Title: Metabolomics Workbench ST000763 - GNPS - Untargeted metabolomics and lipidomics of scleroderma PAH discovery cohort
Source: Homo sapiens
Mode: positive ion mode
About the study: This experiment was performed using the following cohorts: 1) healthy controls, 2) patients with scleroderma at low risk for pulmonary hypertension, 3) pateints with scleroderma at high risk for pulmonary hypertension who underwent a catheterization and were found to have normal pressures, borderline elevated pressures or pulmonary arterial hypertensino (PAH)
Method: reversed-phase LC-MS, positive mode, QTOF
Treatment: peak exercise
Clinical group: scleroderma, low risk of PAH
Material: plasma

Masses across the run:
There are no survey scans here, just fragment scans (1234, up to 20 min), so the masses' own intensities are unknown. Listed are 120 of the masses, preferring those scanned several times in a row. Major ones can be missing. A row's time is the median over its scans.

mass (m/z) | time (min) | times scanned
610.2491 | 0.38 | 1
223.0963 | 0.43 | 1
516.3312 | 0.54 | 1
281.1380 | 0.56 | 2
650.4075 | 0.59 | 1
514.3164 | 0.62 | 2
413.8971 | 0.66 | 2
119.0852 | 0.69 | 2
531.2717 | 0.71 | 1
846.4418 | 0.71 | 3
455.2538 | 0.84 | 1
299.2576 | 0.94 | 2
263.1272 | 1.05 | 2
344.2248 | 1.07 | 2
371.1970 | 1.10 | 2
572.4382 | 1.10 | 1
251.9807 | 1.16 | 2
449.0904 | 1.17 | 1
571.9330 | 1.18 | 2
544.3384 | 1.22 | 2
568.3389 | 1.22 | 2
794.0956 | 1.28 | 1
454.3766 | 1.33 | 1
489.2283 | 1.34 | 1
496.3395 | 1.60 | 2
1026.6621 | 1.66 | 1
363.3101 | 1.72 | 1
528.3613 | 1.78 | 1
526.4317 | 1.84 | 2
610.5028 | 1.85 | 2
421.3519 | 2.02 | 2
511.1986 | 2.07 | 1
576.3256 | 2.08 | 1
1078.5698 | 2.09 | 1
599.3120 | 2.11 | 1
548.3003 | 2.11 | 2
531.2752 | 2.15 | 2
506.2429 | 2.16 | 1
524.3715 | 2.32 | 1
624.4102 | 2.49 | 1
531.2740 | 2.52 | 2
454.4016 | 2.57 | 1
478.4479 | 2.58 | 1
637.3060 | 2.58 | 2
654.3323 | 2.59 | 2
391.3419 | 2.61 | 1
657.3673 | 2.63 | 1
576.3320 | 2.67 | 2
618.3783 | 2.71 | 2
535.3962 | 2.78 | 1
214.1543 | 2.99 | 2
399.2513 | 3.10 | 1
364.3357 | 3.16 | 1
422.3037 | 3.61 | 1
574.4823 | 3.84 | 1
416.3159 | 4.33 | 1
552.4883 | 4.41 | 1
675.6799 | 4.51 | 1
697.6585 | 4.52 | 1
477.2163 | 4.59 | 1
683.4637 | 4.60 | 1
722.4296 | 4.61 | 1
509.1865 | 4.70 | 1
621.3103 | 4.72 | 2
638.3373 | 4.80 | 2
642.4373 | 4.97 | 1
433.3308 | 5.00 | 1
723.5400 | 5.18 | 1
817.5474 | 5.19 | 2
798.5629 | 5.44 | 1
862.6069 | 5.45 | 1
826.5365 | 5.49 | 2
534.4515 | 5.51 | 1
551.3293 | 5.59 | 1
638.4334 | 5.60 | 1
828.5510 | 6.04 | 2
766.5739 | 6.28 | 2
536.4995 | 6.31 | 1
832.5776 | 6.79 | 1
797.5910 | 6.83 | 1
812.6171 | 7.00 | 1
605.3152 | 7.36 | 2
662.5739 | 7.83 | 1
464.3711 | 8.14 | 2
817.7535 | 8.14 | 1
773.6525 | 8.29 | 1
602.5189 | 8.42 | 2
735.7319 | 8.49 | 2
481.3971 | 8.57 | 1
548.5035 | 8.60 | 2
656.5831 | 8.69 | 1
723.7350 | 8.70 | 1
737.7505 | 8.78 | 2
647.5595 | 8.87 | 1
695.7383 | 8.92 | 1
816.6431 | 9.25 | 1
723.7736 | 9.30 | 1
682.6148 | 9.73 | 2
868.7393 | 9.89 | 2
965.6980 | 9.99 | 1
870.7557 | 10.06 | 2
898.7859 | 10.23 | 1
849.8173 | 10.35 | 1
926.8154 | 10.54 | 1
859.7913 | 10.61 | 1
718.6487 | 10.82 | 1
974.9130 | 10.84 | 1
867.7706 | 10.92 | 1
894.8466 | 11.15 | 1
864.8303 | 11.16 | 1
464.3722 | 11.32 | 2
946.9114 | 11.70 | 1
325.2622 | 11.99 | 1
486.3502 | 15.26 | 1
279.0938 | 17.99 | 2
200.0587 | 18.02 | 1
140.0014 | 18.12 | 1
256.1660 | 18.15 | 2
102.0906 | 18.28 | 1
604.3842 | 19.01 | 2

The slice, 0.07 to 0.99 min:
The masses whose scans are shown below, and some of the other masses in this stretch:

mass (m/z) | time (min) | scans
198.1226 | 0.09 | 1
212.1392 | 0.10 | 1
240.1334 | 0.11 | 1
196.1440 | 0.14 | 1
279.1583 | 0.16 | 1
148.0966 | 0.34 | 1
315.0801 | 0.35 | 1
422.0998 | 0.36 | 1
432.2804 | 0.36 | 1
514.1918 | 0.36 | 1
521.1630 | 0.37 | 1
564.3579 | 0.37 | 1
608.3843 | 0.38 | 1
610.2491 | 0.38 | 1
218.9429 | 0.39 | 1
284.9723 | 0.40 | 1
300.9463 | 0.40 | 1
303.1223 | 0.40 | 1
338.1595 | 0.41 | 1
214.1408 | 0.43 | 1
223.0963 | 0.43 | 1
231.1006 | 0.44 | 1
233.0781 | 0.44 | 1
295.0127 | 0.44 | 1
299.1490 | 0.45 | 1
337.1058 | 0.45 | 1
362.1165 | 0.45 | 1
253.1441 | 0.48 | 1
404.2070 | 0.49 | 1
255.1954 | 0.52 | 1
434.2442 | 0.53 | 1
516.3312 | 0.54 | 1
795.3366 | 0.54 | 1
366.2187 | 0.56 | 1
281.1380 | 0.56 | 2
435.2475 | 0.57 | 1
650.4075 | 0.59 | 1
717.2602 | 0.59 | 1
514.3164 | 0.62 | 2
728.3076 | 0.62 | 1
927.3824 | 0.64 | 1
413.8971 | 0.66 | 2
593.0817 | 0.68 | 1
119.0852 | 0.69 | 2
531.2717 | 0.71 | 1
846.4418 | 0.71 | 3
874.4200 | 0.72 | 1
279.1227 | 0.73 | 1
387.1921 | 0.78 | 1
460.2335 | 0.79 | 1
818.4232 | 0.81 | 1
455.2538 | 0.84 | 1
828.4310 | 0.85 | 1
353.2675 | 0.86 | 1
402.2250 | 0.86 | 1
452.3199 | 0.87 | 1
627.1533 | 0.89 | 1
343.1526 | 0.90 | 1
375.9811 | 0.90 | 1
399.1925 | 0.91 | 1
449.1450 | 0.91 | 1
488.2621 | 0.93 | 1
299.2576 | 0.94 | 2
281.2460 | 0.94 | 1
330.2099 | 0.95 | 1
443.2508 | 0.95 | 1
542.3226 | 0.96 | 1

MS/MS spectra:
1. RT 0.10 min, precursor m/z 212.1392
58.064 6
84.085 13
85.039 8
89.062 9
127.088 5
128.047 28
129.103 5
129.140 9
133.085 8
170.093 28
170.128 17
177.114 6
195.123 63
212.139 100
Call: Tentative composition C10H18N3O2+. This spectrum alone may not be enough to confirm it.

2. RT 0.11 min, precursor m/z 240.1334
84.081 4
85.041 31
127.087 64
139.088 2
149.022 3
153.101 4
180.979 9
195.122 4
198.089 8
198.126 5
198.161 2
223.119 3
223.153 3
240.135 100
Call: By mass alone: 85.041 C3H5N2O+, 84.081 C5H10N+.

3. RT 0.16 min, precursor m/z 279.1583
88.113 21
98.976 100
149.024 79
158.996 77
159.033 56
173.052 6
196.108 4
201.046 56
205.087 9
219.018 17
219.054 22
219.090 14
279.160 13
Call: Probably not a sample metabolite as such: calcium adduct ion, CaC10H27N2O4+. Confidence 0.73.

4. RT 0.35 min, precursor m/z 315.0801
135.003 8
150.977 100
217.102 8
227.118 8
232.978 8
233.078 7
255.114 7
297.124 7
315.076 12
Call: Tentative composition C10H16N2NaO8+. This spectrum alone may not be enough to confirm it. Some main peaks are unassigned, so the spectrum may be mixed.

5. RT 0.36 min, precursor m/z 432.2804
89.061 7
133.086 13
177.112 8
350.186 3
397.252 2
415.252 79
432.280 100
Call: Tentative composition C18H42NO10+. This spectrum alone may not be enough to confirm it.

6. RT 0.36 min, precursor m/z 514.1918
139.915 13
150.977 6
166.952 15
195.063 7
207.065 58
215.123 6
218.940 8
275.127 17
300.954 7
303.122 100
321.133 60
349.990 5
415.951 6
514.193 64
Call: Ion C23H32NO12+, likely [M+NH4]+ of C23H28O12; structure open.

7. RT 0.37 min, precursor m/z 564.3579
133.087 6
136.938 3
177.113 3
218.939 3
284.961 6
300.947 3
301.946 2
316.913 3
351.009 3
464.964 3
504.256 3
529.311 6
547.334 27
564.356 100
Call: Neutral losses: NH3 to 547.334. By mass alone: 133.087 C6H13O3+. Possible markers: 133.087 (polyethylene glycol unit).

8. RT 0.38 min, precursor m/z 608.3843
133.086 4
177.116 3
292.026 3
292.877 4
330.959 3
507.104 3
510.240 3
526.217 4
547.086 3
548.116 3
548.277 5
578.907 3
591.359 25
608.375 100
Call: Tentative composition C26H58NO14+. This scan alone may not settle the call.

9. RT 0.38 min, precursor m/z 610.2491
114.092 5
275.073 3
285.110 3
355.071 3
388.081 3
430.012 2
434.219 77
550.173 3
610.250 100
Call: Ion C29H40NO13+, likely [M+H]+ of C29H39NO13; structure open. Confidence 0.92. Class: Organooxygen compounds. This scan alone may not settle the call.
Peak assignments: 610.250 = precursor; 434.219 = C23H32NO7+; 114.092 = C6H12NO+
Possible structures for C29H39NO13 [M+H]+ (probability): COc1c(C)c2c(c(OC3OC(C(=O)O)C(O)C(O)C3O)c1CC=C(C)CCC(=O)OCCN1CCOCC1)C(=O)OC2 (in silico): 19%; not listed: 81%

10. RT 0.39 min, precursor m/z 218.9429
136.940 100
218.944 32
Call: Likely inorganic or metal-containing ion. Confidence 0.80.

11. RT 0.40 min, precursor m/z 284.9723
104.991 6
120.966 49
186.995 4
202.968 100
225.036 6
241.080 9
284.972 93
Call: Likely inorganic or metal-containing ion. Confidence 0.80.

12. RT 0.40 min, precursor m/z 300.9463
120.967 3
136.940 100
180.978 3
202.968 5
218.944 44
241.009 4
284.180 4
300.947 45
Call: Likely inorganic or metal-containing ion. Confidence 0.80.

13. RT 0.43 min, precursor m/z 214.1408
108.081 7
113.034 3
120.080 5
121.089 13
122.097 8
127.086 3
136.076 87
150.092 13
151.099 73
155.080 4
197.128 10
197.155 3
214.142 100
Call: The ion is C9H21NNaO3+. This ion alone may not settle the call. Some main peaks are unassigned, so the spectrum may be mixed.

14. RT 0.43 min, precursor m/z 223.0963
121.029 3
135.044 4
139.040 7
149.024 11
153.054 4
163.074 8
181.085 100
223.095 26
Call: The ion is C12H15O4+. This scan alone may not settle the call.

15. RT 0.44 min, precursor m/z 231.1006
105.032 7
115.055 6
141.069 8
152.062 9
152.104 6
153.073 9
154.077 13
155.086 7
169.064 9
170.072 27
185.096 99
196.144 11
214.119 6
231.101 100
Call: Ion C14H15O3+, likely [M+H]+ of C14H14O3; structure open. Confidence 0.93. Class: Naphthalenes. This scan alone may not settle the call.
Peak assignments: 231.101 = precursor; 185.096 = C13H13O+; 170.072 = C12H10O+•; 155.086 = C12H11+; 141.069 = C11H9+

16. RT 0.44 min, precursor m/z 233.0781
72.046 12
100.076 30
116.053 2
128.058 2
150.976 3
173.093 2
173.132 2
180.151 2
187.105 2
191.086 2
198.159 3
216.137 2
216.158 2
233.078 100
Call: Tentative composition C11H14NaO4+. This spectrum alone may not be enough to confirm it.

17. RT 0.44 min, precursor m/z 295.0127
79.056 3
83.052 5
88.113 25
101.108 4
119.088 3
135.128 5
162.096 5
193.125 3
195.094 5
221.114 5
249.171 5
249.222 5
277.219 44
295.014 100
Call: Likely inorganic or metal-containing ion. This scan alone may not settle the call. Confidence 0.78.

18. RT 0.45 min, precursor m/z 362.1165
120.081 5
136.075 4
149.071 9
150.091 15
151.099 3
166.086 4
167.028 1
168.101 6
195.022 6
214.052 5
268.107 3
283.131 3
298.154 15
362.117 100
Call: Best structure, with high confidence: Omeprazole sulfone, COc1ccc2nc(S(=O)(=O)Cc3ncc(C)c(OC)c3C)[nH]c2c1 (C17H19N3O4S, [M+H]+). Confidence 0.94.
Peak assignments: 362.117 = precursor; 298.154 = C17H20N3O2+; 283.131 = C16H17N3O2+•; 268.107 = C15H14N3O2+; 195.022 = C8H7N2O2S+; 168.101 = C9H14NO2+; 167.028 = C7H7N2OS+; 166.086 = C9H12NO2+; 151.099 = C9H13NO+•; 150.091 = C9H12NO+ (*Cc1ncc(C)c(OC)c1C); 149.071 = C8H9N2O+ (*c1nc2ccc(OC)cc2[nH]1); 136.075 = C8H10NO+ (*c1ncc(C)c(OC)c1C); 120.081 = C8H10N+
Possible structures for C17H19N3O4S [M+H]+ (probability): Omeprazole sulfone, COc1ccc2nc(S(=O)(=O)Cc3ncc(C)c(OC)c3C)[nH]c2c1: 94%; not listed: 6%

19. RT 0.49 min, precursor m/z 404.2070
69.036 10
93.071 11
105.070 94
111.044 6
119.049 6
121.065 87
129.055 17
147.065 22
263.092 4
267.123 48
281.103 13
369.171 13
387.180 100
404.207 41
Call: Ion C22H30NO6+, likely [M+NH4]+ of C22H26O6; structure open. Confidence 0.99.
Peak assignments: 404.207 = precursor; 387.180 = C22H27O6+; 369.171 = C22H25O5+; 281.103 = C14H17O6+; 267.123 = C14H19O5+; 147.065 = C6H11O4+; 129.055 = C6H9O3+; 121.065 = C8H9O+; 119.049 = C8H7O+; 111.044 = C6H7O2+; 105.070 = C8H9+; 93.071 = C7H9+
Possible structures for C22H26O6 [M+NH4]+ (probability): Cc1ccc(C2OC3COC(c4ccc(C)cc4)OC3C(C(O)CO)O2)cc1: 47%; Cc1cccc(C2OC3COC(c4cccc(C)c4)OC3C(C(O)CO)O2)c1: 6%; Cc1ccccc1C1OC2COC(c3ccccc3C)OC2C(C(O)CO)O1: 5%; Cc1ccc(C2OCC(C3OC(c4ccc(C)cc4)OC3C(O)CO)O2)cc1: 4%; not listed: 38%

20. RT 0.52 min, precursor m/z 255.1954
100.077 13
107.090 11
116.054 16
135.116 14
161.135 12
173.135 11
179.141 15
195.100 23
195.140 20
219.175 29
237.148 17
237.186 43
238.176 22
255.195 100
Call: Neutral losses: H2O to 237.186, 2 H2O to 219.175.

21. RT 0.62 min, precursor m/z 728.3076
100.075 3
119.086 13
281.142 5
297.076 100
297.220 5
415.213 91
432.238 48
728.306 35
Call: Candidate ion formulas, none certain: C41H46NO11+ 0.37. By mass alone: 119.086 C9H11+.

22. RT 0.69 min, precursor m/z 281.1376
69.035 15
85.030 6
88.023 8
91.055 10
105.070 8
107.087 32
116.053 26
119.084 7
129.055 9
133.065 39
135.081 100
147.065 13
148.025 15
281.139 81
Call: The ion is C15H21O5+. Confidence 0.99.
Peak assignments: 281.139 = precursor; 147.065 = C6H11O4+; 135.081 = C9H11O+; 133.065 = C9H9O+; 129.055 = C6H9O3+; 105.070 = C8H9+

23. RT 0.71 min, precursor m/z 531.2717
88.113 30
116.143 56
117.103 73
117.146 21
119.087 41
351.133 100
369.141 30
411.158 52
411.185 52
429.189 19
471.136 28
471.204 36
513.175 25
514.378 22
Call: By mass alone: 117.103 C5H13N2O+, 116.143 C7H18N+.

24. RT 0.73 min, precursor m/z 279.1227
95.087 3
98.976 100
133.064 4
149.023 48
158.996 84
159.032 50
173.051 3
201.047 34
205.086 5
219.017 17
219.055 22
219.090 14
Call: Tentative composition C15H19O5+. This spectrum alone may not be enough to confirm it. Some main peaks are unassigned, so the spectrum may be mixed.

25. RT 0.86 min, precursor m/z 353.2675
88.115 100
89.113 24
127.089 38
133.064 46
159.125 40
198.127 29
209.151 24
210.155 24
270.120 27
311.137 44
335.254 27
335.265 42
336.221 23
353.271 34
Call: No annotation.

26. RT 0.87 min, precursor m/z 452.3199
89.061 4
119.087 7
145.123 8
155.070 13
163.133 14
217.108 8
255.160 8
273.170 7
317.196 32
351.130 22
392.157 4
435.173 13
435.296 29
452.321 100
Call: The ion is C22H46NO8+.

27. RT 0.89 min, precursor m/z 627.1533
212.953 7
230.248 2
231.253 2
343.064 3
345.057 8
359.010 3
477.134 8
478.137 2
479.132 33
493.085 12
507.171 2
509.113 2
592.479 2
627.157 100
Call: Candidate ion formulas, none certain: C21H32N4O16P+ 0.12.

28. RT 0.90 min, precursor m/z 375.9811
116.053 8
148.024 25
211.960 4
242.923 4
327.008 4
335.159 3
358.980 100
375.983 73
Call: No annotation.

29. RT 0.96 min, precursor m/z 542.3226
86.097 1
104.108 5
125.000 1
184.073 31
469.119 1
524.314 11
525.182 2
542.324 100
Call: Fragments are those of a lysophosphatidylcholine. Mass fits LPC 20:5, C28H48NO7P, as [M+H]+.
Peak assignments: 542.324 = precursor; 524.314 = C28H47NO6P+; 184.073 = C5H15NO4P+; 125.000 = C2H6O4P+; 104.108 = C5H14NO+

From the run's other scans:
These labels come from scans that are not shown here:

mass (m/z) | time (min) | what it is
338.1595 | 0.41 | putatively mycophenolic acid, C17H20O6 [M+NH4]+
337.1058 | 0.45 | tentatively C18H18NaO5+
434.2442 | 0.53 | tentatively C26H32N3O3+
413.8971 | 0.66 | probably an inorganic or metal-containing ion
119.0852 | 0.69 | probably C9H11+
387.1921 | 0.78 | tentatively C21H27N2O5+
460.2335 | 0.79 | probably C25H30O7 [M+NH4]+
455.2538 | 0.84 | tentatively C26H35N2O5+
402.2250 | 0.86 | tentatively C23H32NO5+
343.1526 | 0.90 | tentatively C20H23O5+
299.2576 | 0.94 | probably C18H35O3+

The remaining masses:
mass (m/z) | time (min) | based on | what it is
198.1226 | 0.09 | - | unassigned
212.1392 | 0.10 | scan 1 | tentatively C10H18N3O2+
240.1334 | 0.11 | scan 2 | unassigned
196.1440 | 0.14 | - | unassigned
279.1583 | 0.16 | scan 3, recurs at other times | probably a calcium adduct ion (perhaps background, or a peak's tail)
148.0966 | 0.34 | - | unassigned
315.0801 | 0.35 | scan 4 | tentatively C10H16N2NaO8+ (the spectrum may be mixed)
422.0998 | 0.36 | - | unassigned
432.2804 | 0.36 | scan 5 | tentatively C18H42NO10+
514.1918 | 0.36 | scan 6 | probably C23H28O12 [M+NH4]+
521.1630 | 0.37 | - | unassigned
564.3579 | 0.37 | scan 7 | unassigned
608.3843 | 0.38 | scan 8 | tentatively C26H58NO14+
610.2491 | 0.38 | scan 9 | probably C29H39NO13 [M+H]+
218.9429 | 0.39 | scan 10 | probably an inorganic or metal-containing ion
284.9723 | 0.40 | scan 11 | probably an inorganic or metal-containing ion
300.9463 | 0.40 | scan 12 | probably an inorganic or metal-containing ion
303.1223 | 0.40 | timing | probably [M+H-H2O]+ of the molecule that gives 338.1595 (putatively mycophenolic acid)
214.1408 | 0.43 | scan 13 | probably C9H21NNaO3+ (the spectrum may be mixed)
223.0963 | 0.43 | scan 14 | probably C12H15O4+
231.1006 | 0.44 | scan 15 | probably C14H14O3 [M+H]+
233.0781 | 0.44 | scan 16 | tentatively C11H14NaO4+
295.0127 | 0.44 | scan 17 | probably an inorganic or metal-containing ion
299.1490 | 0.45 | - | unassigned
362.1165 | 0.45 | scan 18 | Omeprazole sulfone, C17H19N3O4S [M+H]+
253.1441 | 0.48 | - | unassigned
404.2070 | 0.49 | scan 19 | probably C22H26O6 [M+NH4]+
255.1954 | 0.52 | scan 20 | unassigned
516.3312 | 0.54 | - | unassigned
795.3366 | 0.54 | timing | probably [2M+Na]+ of the molecule that gives 404.2070 (C22H26O6)
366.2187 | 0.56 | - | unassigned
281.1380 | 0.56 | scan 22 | C15H21O5+
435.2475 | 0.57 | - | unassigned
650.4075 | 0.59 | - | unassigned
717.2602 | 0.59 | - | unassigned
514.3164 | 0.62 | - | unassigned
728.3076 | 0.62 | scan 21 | unassigned
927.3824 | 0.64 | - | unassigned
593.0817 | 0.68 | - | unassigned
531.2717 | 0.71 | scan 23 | unassigned
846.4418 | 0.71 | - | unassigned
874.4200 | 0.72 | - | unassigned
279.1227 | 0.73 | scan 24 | tentatively C15H19O5+ (the spectrum may be mixed)
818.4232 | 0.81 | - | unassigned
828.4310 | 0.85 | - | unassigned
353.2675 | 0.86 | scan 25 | unassigned
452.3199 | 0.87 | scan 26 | probably C22H46NO8+
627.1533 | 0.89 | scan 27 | unassigned
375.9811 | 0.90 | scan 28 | unassigned
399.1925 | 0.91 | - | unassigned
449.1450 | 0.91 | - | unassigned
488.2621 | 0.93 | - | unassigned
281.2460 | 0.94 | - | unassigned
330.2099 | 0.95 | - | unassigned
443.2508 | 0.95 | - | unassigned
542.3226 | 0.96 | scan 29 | LPC 20:5, C28H48NO7P [M+H]+

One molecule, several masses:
- At 0.41 min, 2 masses probably come from one molecule, putatively mycophenolic acid (C17H20O6): 338.1595 [M+NH4]+ and 303.1223 [M+H-H2O]+.
- At 0.49 min, 2 masses probably come from one molecule, C22H26O6: 404.2070 [M+NH4]+ and 795.3366 [2M+Na]+.